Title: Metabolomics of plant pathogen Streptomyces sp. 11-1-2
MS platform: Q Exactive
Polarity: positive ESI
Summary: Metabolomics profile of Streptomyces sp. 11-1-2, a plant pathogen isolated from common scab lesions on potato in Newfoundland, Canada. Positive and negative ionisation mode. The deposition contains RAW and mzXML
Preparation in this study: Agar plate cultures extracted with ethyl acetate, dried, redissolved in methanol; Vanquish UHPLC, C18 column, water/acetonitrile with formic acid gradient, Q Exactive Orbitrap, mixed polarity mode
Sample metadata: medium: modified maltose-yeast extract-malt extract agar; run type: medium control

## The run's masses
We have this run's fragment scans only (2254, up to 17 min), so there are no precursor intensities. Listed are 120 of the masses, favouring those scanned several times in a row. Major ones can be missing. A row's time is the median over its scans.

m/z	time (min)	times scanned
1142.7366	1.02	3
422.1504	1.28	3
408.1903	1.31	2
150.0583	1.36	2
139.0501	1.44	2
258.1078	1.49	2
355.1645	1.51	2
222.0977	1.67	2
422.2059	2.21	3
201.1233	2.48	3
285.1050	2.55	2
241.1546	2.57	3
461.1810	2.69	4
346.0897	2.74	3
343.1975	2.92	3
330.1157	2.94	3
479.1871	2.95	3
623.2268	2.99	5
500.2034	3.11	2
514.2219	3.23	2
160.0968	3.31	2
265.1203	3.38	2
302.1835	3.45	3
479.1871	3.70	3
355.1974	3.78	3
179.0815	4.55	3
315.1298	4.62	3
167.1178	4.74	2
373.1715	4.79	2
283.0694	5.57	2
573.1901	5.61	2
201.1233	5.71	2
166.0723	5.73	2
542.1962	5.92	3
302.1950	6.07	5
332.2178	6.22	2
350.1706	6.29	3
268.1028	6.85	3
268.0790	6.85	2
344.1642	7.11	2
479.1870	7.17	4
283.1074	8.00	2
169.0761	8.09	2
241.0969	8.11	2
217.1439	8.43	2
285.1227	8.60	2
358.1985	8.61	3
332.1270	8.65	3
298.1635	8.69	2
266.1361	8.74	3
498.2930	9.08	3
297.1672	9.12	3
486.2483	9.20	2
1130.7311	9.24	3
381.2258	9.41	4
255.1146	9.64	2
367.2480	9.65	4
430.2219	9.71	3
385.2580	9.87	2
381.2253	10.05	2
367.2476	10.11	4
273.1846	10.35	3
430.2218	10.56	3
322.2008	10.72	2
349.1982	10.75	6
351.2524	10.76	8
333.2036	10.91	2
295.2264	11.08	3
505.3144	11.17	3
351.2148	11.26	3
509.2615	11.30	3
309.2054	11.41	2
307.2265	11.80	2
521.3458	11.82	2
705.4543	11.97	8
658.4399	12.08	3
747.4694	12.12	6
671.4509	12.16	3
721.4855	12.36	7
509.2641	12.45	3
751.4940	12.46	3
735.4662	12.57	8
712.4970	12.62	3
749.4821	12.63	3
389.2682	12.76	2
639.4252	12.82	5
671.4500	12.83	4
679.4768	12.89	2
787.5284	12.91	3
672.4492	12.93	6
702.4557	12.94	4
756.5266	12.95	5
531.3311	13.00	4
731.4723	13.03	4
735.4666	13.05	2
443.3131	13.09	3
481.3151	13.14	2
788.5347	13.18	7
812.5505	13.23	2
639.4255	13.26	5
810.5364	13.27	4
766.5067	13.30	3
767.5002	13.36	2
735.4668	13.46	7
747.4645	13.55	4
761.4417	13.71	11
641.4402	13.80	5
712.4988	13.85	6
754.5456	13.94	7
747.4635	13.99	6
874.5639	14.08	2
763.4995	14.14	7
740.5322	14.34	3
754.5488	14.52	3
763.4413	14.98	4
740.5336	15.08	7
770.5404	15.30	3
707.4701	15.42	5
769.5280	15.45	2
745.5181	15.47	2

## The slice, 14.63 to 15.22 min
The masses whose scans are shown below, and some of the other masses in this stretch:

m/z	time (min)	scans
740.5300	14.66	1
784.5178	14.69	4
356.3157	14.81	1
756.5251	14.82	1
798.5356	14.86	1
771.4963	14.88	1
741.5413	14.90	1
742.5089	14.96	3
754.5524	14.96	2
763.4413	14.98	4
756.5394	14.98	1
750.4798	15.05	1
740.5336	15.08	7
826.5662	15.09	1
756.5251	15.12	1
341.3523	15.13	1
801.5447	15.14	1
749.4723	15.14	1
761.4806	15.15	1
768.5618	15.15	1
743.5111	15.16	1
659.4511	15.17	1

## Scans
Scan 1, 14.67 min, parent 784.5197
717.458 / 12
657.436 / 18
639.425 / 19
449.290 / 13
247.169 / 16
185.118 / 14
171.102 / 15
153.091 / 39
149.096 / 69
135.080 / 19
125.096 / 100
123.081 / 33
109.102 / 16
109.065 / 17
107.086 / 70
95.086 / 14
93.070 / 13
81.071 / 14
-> Tentatively COC1CC(CC2CCC(C)C(C(C)C(=O)O)O2)OC2(OC(C)(C3CCC(C)(C4OC(C5OC(O)(COC(C)=O)C(C)CC5C)CC4C)O3)CC2C)C1C or a related isomer (C42H70O12, [M+NH4]+).
Ranked candidates for C42H70O12 [M+NH4]+:
COC1CC(CC2CCC(C)C(C(C)C(=O)O)O2)OC2(OC(C)(C3CCC(C)(C4OC(C5OC(O)(COC(C)=O)C(C)CC5C)CC4C)O3)CC2C)C1C (0.34)
none of these (0.66)

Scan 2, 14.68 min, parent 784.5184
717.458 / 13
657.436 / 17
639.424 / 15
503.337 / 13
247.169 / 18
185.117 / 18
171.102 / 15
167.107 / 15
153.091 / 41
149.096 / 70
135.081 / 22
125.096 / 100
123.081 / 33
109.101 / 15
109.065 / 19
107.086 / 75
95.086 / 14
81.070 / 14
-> Tentatively COC1CC(CC2CCC(C)C(C(C)C(=O)O)O2)OC2(OC(C)(C3CCC(C)(C4OC(C5OC(O)(COC(C)=O)C(C)CC5C)CC4C)O3)CC2C)C1C or a related isomer (C42H70O12, [M+NH4]+).
Ranked candidates for C42H70O12 [M+NH4]+:
COC1CC(CC2CCC(C)C(C(C)C(=O)O)O2)OC2(OC(C)(C3CCC(C)(C4OC(C5OC(O)(COC(C)=O)C(C)CC5C)CC4C)O3)CC2C)C1C (0.34)
none of these (0.66)

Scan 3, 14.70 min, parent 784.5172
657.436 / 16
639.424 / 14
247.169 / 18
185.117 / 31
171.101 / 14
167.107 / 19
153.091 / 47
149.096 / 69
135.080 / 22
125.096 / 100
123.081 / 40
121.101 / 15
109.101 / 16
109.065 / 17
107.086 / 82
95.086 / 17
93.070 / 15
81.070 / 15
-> Peaks explained: 185.117 C10H17O3+, 153.091 C9H13O2+, 149.096 C10H13O+, 125.096 C8H13O+, 123.081 C8H11O+, 107.086 C8H11+. Tentatively COC1CC(CC2CCC(C)C(C(C)C(=O)O)O2)OC2(OC(C)(C3CCC(C)(C4OC(C5OC(O)(COC(C)=O)C(C)CC5C)CC4C)O3)CC2C)C1C or a related isomer (C42H70O12, [M+NH4]+).
Ranked candidates for C42H70O12 [M+NH4]+:
COC1CC(CC2CCC(C)C(C(C)C(=O)O)O2)OC2(OC(C)(C3CCC(C)(C4OC(C5OC(O)(COC(C)=O)C(C)CC5C)CC4C)O3)CC2C)C1C (0.34)
none of these (0.66)

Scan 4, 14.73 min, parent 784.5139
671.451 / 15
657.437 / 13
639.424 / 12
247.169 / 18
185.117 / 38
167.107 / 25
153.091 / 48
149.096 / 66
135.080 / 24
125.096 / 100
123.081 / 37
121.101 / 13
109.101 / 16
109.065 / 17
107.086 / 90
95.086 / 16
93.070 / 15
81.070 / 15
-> Small ions: 149.096 C10H13O+, 135.080 C9H11O+, 125.096 C8H13O+, 123.081 C8H11O+, 107.086 C8H11+. No confident formula. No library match.

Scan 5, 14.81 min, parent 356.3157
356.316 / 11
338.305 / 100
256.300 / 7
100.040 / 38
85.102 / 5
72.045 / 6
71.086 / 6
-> Assigned ions: 338.305 C21H40NO2+, 256.300 C17H38N+, 100.040 C4H6NO2+. Ion C21H42NO3+, likely [M+H]+ of C21H41NO3; structure open. Class: Fatty Acyls.
Ranked candidates for C21H41NO3 [M+H]+:
CCCCCCCCCCCCCCCCCNC(=O)CCC(=O)O (in silico) (0.25)
none of these (0.75)

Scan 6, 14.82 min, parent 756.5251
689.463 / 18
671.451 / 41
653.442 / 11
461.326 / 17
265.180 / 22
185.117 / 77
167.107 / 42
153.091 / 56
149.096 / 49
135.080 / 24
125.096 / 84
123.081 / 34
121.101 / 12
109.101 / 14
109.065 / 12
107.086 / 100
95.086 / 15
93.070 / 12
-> Ion C41H74NO11+, likely [M+NH4]+ of C41H70O11; structure open.
Ranked candidates for C41H70O11 [M+NH4]+:
COC1CC(CC2CCC(C)C(C(C)C(=O)O)O2)OC2(OC(C)(C3CCC(C)(C4OC(C5OC(CO)(OC)C(C)CC5C)CC4C)O3)CC2C)C1C (0.08)
COCC1(O)OC(C2CC(C)C(C3(C)CCC(C4(C)CC(C)C5(OC(CC6CCC(C)C(C(C)C(=O)O)O6)CC(OC)C5C)O4)O3)O2)C(C)CC1C (0.04)
COC(=O)C(C)C1OC(CC2CC(OC)C(C)C3(O2)OC(C)(C2CCC(C)(C4OC(C5OC(O)(CO)C(C)CC5C)CC4C)O2)CC3C)CCC1C (in silico) (0.04)
COC1CC(CC(O)CCC(C)C=C(C)C(=O)O)OC2(OC(C)(C3CCC(C)(C4OC(C5OC(OC)(OC)C(C)CC5C)CC4C)O3)CC2C)C1C (0.04)
none of these (0.80)

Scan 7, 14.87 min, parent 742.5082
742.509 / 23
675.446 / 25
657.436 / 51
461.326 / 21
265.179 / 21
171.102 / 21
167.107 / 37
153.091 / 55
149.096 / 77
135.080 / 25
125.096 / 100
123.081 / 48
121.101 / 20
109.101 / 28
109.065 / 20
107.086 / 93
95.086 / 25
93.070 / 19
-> Tentatively Nigericin, COC1CC(CC2CCC(C)C(C(C)C(=O)O)O2)OC2(OC(C)(C3CCC(C)(C4OC(C5OC(O)(CO)C(C)CC5C)CC4C)O3)CC2C)C1C (C40H68O11, [M+NH4]+).
Ranked candidates for C40H68O11 [M+NH4]+:
Nigericin, COC1CC(CC2CCC(C)C(C(C)C(=O)O)O2)OC2(OC(C)(C3CCC(C)(C4OC(C5OC(O)(CO)C(C)CC5C)CC4C)O3)CC2C)C1C (0.53)
Abierixin, COC1CC(CC(O)CCC(C)C=C(C)C(=O)O)OC2(OC(C)(C3CCC(C)(C4OC(C5OC(O)(CO)C(C)CC5C)CC4C)O3)CC2C)C1C (0.12)
CC1CC(C)C(O)(CO)OC1C1CC(C)C(C2(C)CCC(C3(C)CC(C)C4(OC(CC5CCC(C)C(C(C)C(=O)O)O5)CC(CO)C4C)O3)O2)O1 (0.04)
none of these (0.31)

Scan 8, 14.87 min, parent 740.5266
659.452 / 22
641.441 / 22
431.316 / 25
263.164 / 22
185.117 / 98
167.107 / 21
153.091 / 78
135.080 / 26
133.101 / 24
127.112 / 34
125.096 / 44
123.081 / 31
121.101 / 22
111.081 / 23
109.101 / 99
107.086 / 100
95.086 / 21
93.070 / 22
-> Small ions: 127.112 C8H15O+, 125.096 C8H13O+, 123.081 C8H11O+, 109.101 C8H13+, 107.086 C8H11+. No confident formula. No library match.

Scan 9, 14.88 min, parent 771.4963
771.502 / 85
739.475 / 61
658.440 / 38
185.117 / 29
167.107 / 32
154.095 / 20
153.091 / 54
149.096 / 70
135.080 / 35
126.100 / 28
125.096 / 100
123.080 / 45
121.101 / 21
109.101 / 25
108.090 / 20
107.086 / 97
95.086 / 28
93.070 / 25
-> Small ions: 149.096 C10H13O+, 135.080 C9H11O+, 125.096 C8H13O+, 123.080 C8H11O+, 107.086 C8H11+. No confident formula. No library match.

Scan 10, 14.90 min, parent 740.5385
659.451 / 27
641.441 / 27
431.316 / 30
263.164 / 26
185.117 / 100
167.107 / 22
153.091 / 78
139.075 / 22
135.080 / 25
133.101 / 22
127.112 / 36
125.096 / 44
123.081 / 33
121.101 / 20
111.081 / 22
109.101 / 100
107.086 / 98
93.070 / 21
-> Small ions: 127.112 C8H15O+, 125.096 C8H13O+, 123.081 C8H11O+, 109.101 C8H13+, 107.086 C8H11+. No confident formula. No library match.

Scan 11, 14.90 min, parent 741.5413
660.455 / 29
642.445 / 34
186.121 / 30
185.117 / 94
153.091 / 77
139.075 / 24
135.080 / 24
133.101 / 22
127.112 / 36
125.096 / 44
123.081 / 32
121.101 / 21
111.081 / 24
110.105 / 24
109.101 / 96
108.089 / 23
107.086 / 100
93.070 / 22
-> Small ions: 127.112 C8H15O+, 125.096 C8H13O+, 123.081 C8H11O+, 109.101 C8H13+, 107.086 C8H11+. Ranked ion formulas (unconfirmed): C44H73N2O7+, score 0.31. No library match.

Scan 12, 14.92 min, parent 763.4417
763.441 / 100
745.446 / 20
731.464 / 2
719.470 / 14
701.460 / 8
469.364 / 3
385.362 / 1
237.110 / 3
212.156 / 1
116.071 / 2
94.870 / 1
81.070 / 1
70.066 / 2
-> Small ions: 116.071 C5H10NO2+, 81.070 C6H9+, 70.066 C4H8N+. No confident formula. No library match.

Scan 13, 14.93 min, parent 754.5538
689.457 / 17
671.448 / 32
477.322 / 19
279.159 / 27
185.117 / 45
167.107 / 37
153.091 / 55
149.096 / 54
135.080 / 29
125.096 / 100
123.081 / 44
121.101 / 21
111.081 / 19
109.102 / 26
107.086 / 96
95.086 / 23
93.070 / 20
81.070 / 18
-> Small ions: 149.096 C10H13O+, 135.080 C9H11O+, 125.096 C8H13O+, 123.081 C8H11O+, 107.086 C8H11+. No confident formula. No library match.

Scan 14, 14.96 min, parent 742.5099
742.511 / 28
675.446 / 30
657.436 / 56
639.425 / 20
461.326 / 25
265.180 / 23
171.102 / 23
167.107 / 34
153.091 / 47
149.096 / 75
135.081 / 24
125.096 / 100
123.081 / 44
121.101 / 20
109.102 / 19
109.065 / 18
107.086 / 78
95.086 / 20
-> Fragments: 125.096 C8H13O+, 107.086 C8H11+. Tentatively Nigericin, COC1CC(CC2CCC(C)C(C(C)C(=O)O)O2)OC2(OC(C)(C3CCC(C)(C4OC(C5OC(O)(CO)C(C)CC5C)CC4C)O3)CC2C)C1C (C40H68O11, [M+NH4]+).
Ranked candidates for C40H68O11 [M+NH4]+:
Nigericin, COC1CC(CC2CCC(C)C(C(C)C(=O)O)O2)OC2(OC(C)(C3CCC(C)(C4OC(C5OC(O)(CO)C(C)CC5C)CC4C)O3)CC2C)C1C (0.53)
Abierixin, COC1CC(CC(O)CCC(C)C=C(C)C(=O)O)OC2(OC(C)(C3CCC(C)(C4OC(C5OC(O)(CO)C(C)CC5C)CC4C)O3)CC2C)C1C (0.12)
CC1CC(C)C(O)(CO)OC1C1CC(C)C(C2(C)CCC(C3(C)CC(C)C4(OC(CC5CCC(C)C(C(C)C(=O)O)O5)CC(CO)C4C)O3)O2)O1 (0.04)
none of these (0.31)

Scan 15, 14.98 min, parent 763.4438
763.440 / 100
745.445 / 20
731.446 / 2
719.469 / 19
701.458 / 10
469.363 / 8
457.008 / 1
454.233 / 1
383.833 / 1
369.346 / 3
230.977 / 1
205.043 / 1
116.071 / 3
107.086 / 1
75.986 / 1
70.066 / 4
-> Small ions: 116.071 C5H10NO2+, 107.086 C8H11+, 70.066 C4H8N+. Possible markers: 70.066 (proline immonium). No confident formula. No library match.

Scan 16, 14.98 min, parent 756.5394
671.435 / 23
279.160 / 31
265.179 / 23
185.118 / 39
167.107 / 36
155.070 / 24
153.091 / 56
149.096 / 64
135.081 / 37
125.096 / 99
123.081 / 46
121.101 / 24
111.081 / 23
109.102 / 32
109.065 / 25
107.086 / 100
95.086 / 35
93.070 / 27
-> Small ions: 153.091 C9H13O2+, 149.096 C10H13O+, 125.096 C8H13O+, 123.081 C8H11O+, 107.086 C8H11+. Ranked ion formulas (unconfirmed): C45H74NO8+, score 0.26. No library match.

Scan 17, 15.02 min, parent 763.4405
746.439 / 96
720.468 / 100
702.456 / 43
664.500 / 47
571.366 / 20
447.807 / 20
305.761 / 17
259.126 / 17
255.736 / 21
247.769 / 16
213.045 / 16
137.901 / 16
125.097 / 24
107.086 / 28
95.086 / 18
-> Ion formula probably C40H68KO11+. This ion alone may not settle the call. Some main peaks are unassigned, so the spectrum may be mixed.

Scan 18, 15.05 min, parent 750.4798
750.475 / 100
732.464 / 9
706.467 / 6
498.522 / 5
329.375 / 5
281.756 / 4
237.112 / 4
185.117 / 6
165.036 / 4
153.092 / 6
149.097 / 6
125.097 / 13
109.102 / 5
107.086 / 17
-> Small ions: 125.097 C8H13O+, 109.102 C8H13+, 107.086 C8H11+. No confident formula. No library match.

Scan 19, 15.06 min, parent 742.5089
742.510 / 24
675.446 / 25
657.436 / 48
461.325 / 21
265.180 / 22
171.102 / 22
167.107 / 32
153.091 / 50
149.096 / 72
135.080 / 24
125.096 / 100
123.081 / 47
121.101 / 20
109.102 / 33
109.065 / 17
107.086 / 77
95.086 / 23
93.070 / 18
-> Fragments: 149.096 C10H13O+, 125.096 C8H13O+, 107.086 C8H11+. Tentatively Nigericin, COC1CC(CC2CCC(C)C(C(C)C(=O)O)O2)OC2(OC(C)(C3CCC(C)(C4OC(C5OC(O)(CO)C(C)CC5C)CC4C)O3)CC2C)C1C (C40H68O11, [M+NH4]+).
Ranked candidates for C40H68O11 [M+NH4]+:
Nigericin, COC1CC(CC2CCC(C)C(C(C)C(=O)O)O2)OC2(OC(C)(C3CCC(C)(C4OC(C5OC(O)(CO)C(C)CC5C)CC4C)O3)CC2C)C1C (0.53)
Abierixin, COC1CC(CC(O)CCC(C)C=C(C)C(=O)O)OC2(OC(C)(C3CCC(C)(C4OC(C5OC(O)(CO)C(C)CC5C)CC4C)O3)CC2C)C1C (0.12)
CC1CC(C)C(O)(CO)OC1C1CC(C)C(C2(C)CCC(C3(C)CC(C)C4(OC(CC5CCC(C)C(C(C)C(=O)O)O5)CC(CO)C4C)O3)O2)O1 (0.04)
none of these (0.31)

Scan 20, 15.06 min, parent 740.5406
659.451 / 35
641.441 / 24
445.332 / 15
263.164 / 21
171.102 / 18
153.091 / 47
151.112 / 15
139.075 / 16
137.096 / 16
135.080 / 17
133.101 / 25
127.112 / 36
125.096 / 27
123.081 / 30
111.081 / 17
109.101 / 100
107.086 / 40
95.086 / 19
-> Small ions: 127.112 C8H15O+, 125.096 C8H13O+, 123.081 C8H11O+, 109.101 C8H13+, 107.086 C8H11+. No confident formula. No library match.

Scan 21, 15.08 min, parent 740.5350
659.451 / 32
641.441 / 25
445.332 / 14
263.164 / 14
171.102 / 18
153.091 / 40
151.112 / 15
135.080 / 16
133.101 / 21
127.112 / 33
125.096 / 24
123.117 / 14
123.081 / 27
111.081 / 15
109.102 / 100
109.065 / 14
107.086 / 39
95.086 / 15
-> Small ions: 127.112 C8H15O+, 125.096 C8H13O+, 123.081 C8H11O+, 109.102 C8H13+, 107.086 C8H11+. Ranked ion formulas (unconfirmed): C47H70N3O4+, score 0.14. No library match.

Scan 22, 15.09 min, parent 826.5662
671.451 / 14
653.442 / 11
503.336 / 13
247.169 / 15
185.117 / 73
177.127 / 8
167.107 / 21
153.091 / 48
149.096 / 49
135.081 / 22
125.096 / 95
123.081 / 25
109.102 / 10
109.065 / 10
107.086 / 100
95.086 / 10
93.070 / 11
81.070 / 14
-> Tentatively COC1CC(CC2CCC(C)C(C(C)C(=O)O)O2)OC2(OC(C)(C3CCC(C)(C4OC(C5OC(COC(=O)C(C)C)(OC)C(C)CC5C)CC4C)O3)CC2C)C1C or a related isomer (C45H76O12, [M+NH4]+).
Ranked candidates for C45H76O12 [M+NH4]+:
COC1CC(CC2CCC(C)C(C(C)C(=O)O)O2)OC2(OC(C)(C3CCC(C)(C4OC(C5OC(COC(=O)C(C)C)(OC)C(C)CC5C)CC4C)O3)CC2C)C1C (0.15)
COC(=O)C(C)C1OC(CC2CC(OC)C(C)C3(O2)OC(C)(C2CCC(C)(C4OC(C5OC(O)(COC(=O)C(C)C)C(C)CC5C)CC4C)O2)CC3C)CCC1C (in silico) (0.03)
none of these (0.82)

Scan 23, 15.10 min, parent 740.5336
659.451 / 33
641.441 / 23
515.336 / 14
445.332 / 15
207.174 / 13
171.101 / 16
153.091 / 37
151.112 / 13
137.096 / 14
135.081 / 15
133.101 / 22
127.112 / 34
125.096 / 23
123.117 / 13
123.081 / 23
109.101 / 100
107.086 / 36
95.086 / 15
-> Ion C41H74NO10+, likely [M+NH4]+ of C41H70O10; structure open.

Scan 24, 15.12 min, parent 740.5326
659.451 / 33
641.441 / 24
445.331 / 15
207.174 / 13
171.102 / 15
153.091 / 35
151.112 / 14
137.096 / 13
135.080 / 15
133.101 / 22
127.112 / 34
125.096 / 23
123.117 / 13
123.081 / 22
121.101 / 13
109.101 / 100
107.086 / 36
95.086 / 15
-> Ion C41H74NO10+, likely [M+NH4]+ of C41H70O10; structure open.

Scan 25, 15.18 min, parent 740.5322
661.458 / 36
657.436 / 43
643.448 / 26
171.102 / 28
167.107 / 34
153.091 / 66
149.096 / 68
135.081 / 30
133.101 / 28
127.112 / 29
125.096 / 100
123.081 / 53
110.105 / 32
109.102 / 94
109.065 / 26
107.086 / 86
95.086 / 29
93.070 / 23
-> Tentatively Nigericin, (28S)-, COC1CC(CC2CCC(C)C(C(C)C(C)=O)O2)OC2(OC(C)(C3CCC(C)(C4OC(C5OC(O)(CO)C(C)CC5C)CC4C)O3)CC2C)C1C or a related isomer (C41H70O10, [M+NH4]+).

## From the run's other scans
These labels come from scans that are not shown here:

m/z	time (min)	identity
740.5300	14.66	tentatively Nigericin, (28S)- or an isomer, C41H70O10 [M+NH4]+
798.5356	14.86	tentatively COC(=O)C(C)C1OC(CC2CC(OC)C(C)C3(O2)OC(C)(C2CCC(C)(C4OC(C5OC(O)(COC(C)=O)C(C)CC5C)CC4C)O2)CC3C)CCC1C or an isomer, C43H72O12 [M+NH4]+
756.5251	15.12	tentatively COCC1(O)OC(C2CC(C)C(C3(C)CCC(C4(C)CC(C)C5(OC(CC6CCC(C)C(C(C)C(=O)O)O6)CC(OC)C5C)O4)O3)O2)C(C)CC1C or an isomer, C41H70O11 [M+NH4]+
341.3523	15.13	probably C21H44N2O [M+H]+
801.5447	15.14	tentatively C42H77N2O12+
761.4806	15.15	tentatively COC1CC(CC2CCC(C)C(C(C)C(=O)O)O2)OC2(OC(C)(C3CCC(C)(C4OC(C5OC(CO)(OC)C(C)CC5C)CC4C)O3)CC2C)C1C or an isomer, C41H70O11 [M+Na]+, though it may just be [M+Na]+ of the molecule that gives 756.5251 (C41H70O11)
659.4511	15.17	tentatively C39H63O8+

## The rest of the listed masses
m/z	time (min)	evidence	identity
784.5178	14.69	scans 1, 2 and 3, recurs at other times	tentatively COC1CC(CC2CCC(C)C(C(C)C(=O)O)O2)OC2(OC(C)(C3CCC(C)(C4OC(C5OC(O)(COC(C)=O)C(C)CC5C)CC4C)O3)CC2C)C1C or an isomer, C42H70O12 [M+NH4]+ (perhaps background, or a peak's tail)
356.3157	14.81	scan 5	probably C21H41NO3 [M+H]+
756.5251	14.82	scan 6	probably C41H70O11 [M+NH4]+
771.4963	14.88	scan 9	not assigned
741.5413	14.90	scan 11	not assigned
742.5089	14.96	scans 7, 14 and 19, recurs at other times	tentatively Nigericin, C40H68O11 [M+NH4]+ (perhaps background, or a peak's tail)
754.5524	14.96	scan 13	not assigned
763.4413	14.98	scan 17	tentatively C40H68KO11+ (the spectrum may be mixed)
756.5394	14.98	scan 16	not assigned
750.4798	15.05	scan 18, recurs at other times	not assigned (perhaps background, or a peak's tail)
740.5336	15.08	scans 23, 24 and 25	tentatively Nigericin, (28S)- or an isomer, C41H70O10 [M+NH4]+
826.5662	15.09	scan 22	tentatively COC1CC(CC2CCC(C)C(C(C)C(=O)O)O2)OC2(OC(C)(C3CCC(C)(C4OC(C5OC(COC(=O)C(C)C)(OC)C(C)CC5C)CC4C)O3)CC2C)C1C or an isomer, C45H76O12 [M+NH4]+
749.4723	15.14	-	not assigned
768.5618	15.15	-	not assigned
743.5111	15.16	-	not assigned